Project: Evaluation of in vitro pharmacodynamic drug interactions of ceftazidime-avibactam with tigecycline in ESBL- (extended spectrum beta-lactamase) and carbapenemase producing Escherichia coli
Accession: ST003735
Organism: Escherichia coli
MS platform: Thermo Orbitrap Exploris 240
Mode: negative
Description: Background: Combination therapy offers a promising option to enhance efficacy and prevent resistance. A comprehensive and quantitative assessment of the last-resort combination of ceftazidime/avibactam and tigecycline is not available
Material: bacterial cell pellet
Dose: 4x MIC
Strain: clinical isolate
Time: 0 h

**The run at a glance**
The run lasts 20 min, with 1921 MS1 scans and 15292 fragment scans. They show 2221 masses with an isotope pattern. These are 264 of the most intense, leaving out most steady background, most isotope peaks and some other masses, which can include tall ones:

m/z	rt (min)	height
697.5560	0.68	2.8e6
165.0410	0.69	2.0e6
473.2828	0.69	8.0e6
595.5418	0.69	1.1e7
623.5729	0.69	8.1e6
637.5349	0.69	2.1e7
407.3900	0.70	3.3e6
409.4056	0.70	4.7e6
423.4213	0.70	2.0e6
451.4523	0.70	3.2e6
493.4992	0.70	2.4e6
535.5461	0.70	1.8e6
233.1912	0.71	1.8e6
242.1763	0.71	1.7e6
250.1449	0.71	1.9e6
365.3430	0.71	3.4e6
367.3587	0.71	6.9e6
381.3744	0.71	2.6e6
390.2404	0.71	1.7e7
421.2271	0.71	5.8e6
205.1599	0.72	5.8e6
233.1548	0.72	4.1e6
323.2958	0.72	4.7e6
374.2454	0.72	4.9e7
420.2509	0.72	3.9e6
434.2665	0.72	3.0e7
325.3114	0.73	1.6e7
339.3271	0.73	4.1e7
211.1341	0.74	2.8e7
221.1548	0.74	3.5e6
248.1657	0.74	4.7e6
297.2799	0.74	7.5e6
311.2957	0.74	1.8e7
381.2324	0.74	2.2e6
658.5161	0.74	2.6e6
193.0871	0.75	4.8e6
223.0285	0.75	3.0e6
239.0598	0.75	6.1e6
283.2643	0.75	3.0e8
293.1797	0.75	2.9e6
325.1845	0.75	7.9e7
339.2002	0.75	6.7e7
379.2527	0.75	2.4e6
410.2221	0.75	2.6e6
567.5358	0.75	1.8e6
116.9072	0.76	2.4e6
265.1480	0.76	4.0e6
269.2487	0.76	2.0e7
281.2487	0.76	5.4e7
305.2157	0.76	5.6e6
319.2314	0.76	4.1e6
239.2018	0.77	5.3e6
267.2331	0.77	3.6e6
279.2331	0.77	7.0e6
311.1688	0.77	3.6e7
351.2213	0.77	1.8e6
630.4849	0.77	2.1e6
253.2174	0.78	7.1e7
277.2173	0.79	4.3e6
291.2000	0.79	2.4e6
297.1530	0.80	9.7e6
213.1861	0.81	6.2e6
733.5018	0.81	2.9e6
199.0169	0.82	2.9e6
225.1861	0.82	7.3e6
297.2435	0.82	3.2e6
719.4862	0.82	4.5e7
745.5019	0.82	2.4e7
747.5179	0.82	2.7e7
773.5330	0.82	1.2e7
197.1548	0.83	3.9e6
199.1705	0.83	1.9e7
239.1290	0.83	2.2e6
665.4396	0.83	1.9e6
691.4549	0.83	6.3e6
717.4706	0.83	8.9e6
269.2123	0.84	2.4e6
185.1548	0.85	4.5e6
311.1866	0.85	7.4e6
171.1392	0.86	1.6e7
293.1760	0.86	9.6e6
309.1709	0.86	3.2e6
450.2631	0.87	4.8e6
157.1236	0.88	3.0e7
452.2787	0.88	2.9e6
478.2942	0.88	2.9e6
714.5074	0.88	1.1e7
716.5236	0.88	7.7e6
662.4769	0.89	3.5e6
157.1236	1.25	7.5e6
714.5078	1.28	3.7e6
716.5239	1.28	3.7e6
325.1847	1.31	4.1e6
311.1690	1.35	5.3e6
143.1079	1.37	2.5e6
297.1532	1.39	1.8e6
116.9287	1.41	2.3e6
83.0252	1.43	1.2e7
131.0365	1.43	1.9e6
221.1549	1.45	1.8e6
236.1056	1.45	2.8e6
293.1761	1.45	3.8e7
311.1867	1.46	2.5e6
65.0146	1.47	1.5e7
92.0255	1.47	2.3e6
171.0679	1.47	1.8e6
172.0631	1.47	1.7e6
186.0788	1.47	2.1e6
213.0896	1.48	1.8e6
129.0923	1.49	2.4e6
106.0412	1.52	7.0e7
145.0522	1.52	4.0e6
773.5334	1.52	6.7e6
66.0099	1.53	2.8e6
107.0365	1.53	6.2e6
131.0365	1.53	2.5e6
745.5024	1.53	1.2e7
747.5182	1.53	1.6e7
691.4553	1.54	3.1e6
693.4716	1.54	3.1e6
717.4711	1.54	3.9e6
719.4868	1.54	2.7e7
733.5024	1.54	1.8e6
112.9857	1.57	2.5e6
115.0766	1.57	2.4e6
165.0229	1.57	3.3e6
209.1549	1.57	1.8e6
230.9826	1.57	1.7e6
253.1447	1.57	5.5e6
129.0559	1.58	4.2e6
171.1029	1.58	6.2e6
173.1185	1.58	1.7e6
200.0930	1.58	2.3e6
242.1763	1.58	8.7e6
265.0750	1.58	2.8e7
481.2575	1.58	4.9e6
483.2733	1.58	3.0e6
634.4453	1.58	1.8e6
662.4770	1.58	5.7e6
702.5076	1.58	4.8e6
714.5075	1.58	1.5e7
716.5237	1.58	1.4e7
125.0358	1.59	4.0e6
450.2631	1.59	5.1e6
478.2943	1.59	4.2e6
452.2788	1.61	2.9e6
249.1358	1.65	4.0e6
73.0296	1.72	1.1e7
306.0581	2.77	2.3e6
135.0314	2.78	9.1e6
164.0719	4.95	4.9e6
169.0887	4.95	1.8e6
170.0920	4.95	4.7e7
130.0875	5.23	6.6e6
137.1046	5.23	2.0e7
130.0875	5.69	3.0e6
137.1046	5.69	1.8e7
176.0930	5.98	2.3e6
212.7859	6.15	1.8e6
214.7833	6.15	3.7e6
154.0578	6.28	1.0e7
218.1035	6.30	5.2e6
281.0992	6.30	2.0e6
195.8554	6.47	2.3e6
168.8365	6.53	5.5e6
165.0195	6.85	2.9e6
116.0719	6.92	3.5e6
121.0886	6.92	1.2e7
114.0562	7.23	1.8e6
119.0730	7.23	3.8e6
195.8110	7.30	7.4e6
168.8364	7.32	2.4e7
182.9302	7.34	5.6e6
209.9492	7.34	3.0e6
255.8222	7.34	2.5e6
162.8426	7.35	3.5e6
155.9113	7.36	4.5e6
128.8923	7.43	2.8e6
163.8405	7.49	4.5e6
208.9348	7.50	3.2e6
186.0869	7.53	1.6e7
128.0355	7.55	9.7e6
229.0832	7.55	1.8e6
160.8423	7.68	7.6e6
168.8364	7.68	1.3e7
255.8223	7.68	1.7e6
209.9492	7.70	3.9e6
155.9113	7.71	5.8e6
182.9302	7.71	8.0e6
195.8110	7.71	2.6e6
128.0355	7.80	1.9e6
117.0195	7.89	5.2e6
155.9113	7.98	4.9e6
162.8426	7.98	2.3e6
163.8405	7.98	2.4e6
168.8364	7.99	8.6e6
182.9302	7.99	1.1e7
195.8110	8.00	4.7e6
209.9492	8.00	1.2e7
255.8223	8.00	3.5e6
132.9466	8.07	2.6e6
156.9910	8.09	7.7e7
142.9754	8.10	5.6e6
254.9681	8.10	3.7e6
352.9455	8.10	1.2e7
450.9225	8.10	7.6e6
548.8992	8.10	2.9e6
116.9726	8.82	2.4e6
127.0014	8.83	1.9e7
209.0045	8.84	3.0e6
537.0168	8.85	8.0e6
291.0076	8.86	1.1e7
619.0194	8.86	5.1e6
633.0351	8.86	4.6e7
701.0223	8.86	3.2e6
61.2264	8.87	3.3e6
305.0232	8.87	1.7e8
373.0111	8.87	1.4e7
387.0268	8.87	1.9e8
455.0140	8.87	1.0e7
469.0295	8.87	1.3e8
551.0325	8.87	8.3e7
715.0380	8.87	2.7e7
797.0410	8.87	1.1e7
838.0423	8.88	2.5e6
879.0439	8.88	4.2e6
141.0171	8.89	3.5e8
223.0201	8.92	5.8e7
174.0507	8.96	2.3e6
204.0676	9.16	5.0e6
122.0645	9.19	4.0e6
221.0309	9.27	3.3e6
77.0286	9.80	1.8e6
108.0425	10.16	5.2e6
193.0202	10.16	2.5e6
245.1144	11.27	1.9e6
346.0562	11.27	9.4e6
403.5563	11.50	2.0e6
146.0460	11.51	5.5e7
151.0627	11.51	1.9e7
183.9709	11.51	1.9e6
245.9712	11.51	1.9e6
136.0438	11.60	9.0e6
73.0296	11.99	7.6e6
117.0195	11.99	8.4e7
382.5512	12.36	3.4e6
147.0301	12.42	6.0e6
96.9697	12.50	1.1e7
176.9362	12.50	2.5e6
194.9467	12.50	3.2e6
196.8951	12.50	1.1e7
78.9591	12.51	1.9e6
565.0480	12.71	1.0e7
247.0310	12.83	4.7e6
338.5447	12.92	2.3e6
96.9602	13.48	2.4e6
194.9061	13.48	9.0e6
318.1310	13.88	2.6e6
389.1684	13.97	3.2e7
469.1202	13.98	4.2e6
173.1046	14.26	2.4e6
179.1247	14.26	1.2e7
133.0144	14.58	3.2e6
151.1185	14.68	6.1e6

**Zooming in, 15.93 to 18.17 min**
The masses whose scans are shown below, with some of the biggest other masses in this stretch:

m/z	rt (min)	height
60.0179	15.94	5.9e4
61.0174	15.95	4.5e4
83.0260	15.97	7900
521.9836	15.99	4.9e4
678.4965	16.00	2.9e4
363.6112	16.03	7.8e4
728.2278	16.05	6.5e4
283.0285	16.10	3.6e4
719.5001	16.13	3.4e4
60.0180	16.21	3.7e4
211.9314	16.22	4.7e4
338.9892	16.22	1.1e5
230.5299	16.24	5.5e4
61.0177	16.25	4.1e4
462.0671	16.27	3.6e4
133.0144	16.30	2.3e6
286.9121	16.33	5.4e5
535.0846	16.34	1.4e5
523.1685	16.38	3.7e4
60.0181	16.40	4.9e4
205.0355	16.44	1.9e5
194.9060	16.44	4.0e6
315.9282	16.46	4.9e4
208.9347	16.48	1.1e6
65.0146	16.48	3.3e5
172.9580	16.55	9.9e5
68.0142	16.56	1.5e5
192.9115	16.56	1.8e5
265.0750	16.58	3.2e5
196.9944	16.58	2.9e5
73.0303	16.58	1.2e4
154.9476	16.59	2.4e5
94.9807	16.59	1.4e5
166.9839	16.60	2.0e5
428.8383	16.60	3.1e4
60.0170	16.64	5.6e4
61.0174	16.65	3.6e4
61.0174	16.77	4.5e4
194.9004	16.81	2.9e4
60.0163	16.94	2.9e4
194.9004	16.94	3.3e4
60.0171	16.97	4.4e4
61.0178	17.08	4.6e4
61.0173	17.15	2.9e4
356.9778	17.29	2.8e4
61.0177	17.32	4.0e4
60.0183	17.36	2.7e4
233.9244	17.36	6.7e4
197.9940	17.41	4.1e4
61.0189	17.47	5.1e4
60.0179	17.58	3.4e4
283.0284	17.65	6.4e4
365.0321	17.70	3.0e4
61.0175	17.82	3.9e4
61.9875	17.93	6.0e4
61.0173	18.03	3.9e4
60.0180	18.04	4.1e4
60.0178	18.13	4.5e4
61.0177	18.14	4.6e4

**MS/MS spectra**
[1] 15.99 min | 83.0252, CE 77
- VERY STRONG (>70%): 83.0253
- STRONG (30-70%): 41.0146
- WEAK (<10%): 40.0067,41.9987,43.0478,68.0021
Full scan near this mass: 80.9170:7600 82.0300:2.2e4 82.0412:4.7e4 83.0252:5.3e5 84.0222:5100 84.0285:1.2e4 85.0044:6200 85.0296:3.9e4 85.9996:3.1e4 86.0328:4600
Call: Ion C3H3N2O-, likely [M-H]- of C3H4N2O; structure open. (p = 0.98).
Assigned peaks: 41.9987 CNO- (C2H3N lost) | 68.0021 C2N2O-• | 83.0253 precursor
Chance of each structure for C3H4N2O [M-H]-: N-cyanoacetamide, CC(=O)NC#N (0.43) | none of these (0.57)

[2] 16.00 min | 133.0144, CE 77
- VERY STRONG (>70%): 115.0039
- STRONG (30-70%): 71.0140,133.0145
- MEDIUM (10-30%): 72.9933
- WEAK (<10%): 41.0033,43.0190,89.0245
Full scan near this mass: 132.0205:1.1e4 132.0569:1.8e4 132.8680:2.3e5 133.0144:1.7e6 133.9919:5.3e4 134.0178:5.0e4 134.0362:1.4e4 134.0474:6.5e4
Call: [M-H]- of Malic acid (C4H6O5); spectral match. O=C(O)CC(O)C(=O)O.
Assigned peaks: 41.0033 C2HO- (C2H4O4 lost) | 43.0190 C2H3O- (C2H2O4 lost) | 71.0140 C3H3O2- (CH2O3 lost) | 72.9933 C2HO3- (C2H4O2 lost) | 89.0245 C3H5O3- (CO2 lost) | 115.0039 C4H3O4- (H2O lost) | 133.0145 precursor

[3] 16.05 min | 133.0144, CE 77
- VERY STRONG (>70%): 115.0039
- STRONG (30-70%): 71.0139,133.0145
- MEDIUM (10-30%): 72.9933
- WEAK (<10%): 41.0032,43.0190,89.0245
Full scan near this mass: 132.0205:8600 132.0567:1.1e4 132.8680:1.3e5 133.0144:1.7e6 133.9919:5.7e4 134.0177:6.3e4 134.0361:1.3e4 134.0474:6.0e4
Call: C4H6O5, seen as [M-H]-. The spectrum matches Malic acid, O=C(O)CC(O)C(=O)O (MSI level 2).
Assigned peaks: 41.0032 C2HO- (C2H4O4 lost) | 43.0190 C2H3O- (C2H2O4 lost) | 71.0139 C3H3O2- (CH2O3 lost) | 72.9933 C2HO3- (C2H4O2 lost) | 89.0245 C3H5O3- (CO2 lost) | 115.0039 C4H3O4- (H2O lost) | 133.0145 precursor

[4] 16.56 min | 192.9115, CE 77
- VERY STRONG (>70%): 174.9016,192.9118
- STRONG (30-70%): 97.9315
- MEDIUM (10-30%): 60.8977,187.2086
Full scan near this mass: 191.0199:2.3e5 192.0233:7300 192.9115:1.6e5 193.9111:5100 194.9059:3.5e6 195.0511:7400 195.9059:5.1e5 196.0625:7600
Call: Reads as inorganic or metal-containing ion. (p = 0.80)

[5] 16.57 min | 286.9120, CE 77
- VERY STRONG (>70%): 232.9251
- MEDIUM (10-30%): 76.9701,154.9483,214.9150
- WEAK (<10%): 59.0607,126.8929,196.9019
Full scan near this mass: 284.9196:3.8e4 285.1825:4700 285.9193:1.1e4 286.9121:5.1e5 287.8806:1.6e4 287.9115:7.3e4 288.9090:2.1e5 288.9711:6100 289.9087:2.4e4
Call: Reads as inorganic or metal-containing ion. This scan alone may not settle the call. (p = 0.78)

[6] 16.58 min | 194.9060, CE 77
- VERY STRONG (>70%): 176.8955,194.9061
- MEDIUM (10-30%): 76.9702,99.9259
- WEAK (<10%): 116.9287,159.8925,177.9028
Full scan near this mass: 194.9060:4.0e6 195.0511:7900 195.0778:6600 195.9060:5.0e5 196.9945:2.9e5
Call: Reads as inorganic or metal-containing ion. (p = 0.80)

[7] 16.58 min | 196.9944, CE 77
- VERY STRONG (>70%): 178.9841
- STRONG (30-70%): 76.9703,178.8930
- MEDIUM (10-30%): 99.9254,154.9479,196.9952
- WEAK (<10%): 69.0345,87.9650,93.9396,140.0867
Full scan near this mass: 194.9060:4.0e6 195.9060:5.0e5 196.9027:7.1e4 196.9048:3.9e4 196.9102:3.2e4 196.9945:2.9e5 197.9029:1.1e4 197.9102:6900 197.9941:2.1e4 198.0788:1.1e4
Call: Reads as inorganic or metal-containing ion. (p = 0.80)

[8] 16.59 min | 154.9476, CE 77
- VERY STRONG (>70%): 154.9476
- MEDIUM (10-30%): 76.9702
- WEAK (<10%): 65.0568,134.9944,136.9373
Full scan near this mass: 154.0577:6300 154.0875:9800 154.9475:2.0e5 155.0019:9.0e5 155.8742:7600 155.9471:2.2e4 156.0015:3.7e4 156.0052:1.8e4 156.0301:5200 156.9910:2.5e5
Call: Best ion formula, uncertain: C2H3O4S2-. This scan alone may not settle the call. (p = 0.89) The spectrum may be mixed.
Assigned peaks: 76.9702 CHO2S- (CH2O2S lost) | 136.9373 C2HO3S2- (H2O lost) | 154.9476 precursor

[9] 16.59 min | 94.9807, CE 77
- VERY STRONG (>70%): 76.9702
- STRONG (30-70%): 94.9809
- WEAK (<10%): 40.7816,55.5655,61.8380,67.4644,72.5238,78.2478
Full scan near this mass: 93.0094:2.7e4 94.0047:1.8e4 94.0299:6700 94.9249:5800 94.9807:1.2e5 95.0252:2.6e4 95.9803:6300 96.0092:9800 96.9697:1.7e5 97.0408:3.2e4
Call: Ion CH3O3S-, likely [M-H]- of CH4O3S; structure open. This scan alone may not settle the call. (p = 0.78).
Assigned peaks: 76.9702 CHO2S- (H2O lost) | 94.9809 precursor
Chance of each structure for CH4O3S [M-H]-: Methanesulfonic acid, CS(=O)(=O)O (0.29) | C=S(=O)(O)O (0.05) | hydroxymethanesulfinic acid, O=S(O)CO (0.03) | none of these (0.63)

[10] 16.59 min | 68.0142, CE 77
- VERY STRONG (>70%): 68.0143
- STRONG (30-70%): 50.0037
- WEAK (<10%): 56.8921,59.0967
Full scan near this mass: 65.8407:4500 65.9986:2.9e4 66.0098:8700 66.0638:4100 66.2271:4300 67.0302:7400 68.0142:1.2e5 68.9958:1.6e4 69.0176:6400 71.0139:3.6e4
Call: Ion C3H2NO-, likely [M-H]- of C3H3NO; structure open. This scan alone may not settle the call. (p = 0.82).
Assigned peaks: 50.0037 C3N- (H2O lost) | 68.0143 precursor

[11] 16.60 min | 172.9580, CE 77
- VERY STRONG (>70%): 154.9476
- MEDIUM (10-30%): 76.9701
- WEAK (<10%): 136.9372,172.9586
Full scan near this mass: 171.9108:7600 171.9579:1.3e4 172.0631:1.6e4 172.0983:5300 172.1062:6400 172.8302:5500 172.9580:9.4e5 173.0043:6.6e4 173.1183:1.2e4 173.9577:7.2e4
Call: Best ion formula, uncertain: C2H5O5S2-. Another ion of the same compound would help confirm this. (p = 0.58).
Assigned peaks: 76.9701 CHO2S- (CH4O3S lost) | 136.9372 C2HO3S2- (2 H2O lost) | 154.9476 C2H3O4S2- (H2O lost) | 172.9586 precursor

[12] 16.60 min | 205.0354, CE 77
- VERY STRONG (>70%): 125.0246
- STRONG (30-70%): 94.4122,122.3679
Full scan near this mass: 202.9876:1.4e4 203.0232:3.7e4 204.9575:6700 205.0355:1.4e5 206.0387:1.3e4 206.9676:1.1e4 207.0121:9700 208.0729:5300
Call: Ion C7H9O7-, likely [M-H]- of C7H10O7; structure open. This scan alone may not settle the call. (p = 0.73).
Assigned peaks: 125.0246 C6H5O3- (CH4O4 lost)
Chance of each structure for C7H10O7 [M-H]-: Homocitric acid, O=C(O)CCC(O)(CC(=O)O)C(=O)O (0.32) | 3-(carboxymethyl)-3-hydroxypentanedioic acid, O=C(O)CC(O)(CC(=O)O)CC(=O)O (0.17) | 2-methylisocitrate, CC(O)(C(=O)O)C(CC(=O)O)C(=O)O (0.09) | none of these (0.42)

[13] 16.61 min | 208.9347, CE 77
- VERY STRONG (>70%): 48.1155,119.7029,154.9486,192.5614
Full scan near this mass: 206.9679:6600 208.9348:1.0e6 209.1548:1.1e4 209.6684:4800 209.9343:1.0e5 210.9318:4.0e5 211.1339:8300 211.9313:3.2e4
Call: Best ion formula, uncertain: C5H3Cl2N2OS-. This scan alone may not settle the call. Some main peaks are unassigned, so the spectrum may be mixed.

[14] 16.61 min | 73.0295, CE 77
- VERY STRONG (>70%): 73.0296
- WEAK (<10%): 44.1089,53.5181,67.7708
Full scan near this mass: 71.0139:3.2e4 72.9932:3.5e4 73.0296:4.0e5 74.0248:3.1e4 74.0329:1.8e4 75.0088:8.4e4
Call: Composition C3H5O2-; not identified further. This scan alone may not settle the call.

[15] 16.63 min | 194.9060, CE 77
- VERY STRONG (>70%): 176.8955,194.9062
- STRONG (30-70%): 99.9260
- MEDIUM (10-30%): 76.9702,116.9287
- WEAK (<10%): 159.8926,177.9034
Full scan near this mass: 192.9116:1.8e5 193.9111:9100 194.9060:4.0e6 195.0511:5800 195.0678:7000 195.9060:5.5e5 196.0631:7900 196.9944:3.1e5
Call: Reads as inorganic or metal-containing ion. (p = 0.80)

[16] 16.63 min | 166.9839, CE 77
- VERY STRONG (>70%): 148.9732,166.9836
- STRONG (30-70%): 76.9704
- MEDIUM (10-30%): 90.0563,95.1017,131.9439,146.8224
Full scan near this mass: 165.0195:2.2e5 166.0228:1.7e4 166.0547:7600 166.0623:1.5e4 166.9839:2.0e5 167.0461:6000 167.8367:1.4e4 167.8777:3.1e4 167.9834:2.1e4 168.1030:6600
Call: Reads as inorganic or metal-containing ion. (p = 0.65)

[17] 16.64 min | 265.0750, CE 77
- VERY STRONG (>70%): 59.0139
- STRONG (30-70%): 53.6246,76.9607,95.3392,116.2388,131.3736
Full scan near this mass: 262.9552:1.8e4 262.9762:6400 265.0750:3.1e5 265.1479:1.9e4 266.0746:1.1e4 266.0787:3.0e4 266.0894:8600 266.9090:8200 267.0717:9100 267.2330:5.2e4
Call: Composition C10H17O6S-; not identified further. This scan alone may not settle the call. Some main peaks are unassigned, so the spectrum may be mixed.

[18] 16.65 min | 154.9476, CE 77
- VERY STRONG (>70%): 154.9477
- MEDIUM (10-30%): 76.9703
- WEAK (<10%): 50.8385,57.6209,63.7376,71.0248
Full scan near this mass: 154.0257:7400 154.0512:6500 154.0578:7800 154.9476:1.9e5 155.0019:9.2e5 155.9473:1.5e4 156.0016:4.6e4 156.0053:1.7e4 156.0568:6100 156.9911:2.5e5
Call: Best ion formula, uncertain: C2H3O4S2-. This scan alone may not settle the call. The spectrum may be mixed.

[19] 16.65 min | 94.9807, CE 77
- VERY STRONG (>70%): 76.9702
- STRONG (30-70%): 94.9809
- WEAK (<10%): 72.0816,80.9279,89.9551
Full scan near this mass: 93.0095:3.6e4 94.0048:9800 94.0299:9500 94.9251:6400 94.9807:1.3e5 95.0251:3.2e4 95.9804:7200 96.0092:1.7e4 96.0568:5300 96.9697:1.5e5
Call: Ion CH3O3S-, likely [M-H]- of CH4O3S; structure open. This scan alone may not settle the call. (p = 0.78).
Assigned peaks: 76.9702 CHO2S- (H2O lost) | 94.9809 precursor
Chance of each structure for CH4O3S [M-H]-: Methanesulfonic acid, CS(=O)(=O)O (0.29) | C=S(=O)(O)O (0.05) | hydroxymethanesulfinic acid, O=S(O)CO (0.03) | none of these (0.63)

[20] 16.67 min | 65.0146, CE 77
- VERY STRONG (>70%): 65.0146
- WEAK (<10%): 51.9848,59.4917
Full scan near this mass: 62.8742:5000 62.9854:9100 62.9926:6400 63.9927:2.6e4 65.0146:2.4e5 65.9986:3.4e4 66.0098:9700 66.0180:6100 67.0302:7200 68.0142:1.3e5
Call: Composition C3HN2-; not identified further. This scan alone may not settle the call.

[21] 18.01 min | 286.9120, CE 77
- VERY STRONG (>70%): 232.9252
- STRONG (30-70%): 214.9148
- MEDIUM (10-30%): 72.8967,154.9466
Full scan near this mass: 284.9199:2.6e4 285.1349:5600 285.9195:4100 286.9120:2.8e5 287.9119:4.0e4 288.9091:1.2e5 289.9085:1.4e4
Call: Reads as inorganic or metal-containing ion. This scan alone may not settle the call. (p = 0.78)

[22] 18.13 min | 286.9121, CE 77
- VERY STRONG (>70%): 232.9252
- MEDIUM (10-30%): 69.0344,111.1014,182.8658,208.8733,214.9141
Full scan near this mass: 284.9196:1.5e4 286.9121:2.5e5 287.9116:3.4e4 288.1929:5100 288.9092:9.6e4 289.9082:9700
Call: Reads as inorganic or metal-containing ion. (p = 0.65)

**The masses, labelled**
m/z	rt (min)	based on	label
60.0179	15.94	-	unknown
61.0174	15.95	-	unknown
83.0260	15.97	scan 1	probably C3H4N2O [M-H]-
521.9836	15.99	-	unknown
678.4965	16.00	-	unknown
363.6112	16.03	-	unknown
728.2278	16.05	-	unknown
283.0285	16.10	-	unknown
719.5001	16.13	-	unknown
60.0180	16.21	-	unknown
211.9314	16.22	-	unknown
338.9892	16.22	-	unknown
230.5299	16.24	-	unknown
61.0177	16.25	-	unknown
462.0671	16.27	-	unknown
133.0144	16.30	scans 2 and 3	putatively Malic acid, C4H6O5 [M-H]-
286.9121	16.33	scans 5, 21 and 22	probably an inorganic or metal-containing ion
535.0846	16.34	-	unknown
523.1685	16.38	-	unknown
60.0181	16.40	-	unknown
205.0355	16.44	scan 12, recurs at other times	probably C7H10O7 [M-H]- (perhaps background, or a peak's tail)
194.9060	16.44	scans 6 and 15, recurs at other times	probably an inorganic or metal-containing ion (perhaps background, or a peak's tail)
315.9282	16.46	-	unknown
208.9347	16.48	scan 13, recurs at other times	tentatively C5H3Cl2N2OS- (the spectrum may be mixed) (perhaps background, or a peak's tail)
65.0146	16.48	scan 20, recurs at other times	probably C3HN2- (perhaps background, or a peak's tail)
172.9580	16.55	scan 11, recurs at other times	tentatively C2H5O5S2- (perhaps background, or a peak's tail)
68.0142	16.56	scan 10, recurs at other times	probably C3H3NO [M-H]- (perhaps background, or a peak's tail)
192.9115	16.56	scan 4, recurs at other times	probably an inorganic or metal-containing ion (perhaps background, or a peak's tail)
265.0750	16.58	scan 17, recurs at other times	probably C10H17O6S- (the spectrum may be mixed) (perhaps background, or a peak's tail)
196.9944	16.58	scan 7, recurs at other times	probably an inorganic or metal-containing ion (perhaps background, or a peak's tail)
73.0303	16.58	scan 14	probably C3H5O2-
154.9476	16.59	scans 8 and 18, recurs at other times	tentatively C2H3O4S2- (the spectrum may be mixed) (perhaps background, or a peak's tail)
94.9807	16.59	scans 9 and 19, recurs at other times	probably CH4O3S [M-H]- (perhaps background, or a peak's tail)
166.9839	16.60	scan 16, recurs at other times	probably an inorganic or metal-containing ion (perhaps background, or a peak's tail)
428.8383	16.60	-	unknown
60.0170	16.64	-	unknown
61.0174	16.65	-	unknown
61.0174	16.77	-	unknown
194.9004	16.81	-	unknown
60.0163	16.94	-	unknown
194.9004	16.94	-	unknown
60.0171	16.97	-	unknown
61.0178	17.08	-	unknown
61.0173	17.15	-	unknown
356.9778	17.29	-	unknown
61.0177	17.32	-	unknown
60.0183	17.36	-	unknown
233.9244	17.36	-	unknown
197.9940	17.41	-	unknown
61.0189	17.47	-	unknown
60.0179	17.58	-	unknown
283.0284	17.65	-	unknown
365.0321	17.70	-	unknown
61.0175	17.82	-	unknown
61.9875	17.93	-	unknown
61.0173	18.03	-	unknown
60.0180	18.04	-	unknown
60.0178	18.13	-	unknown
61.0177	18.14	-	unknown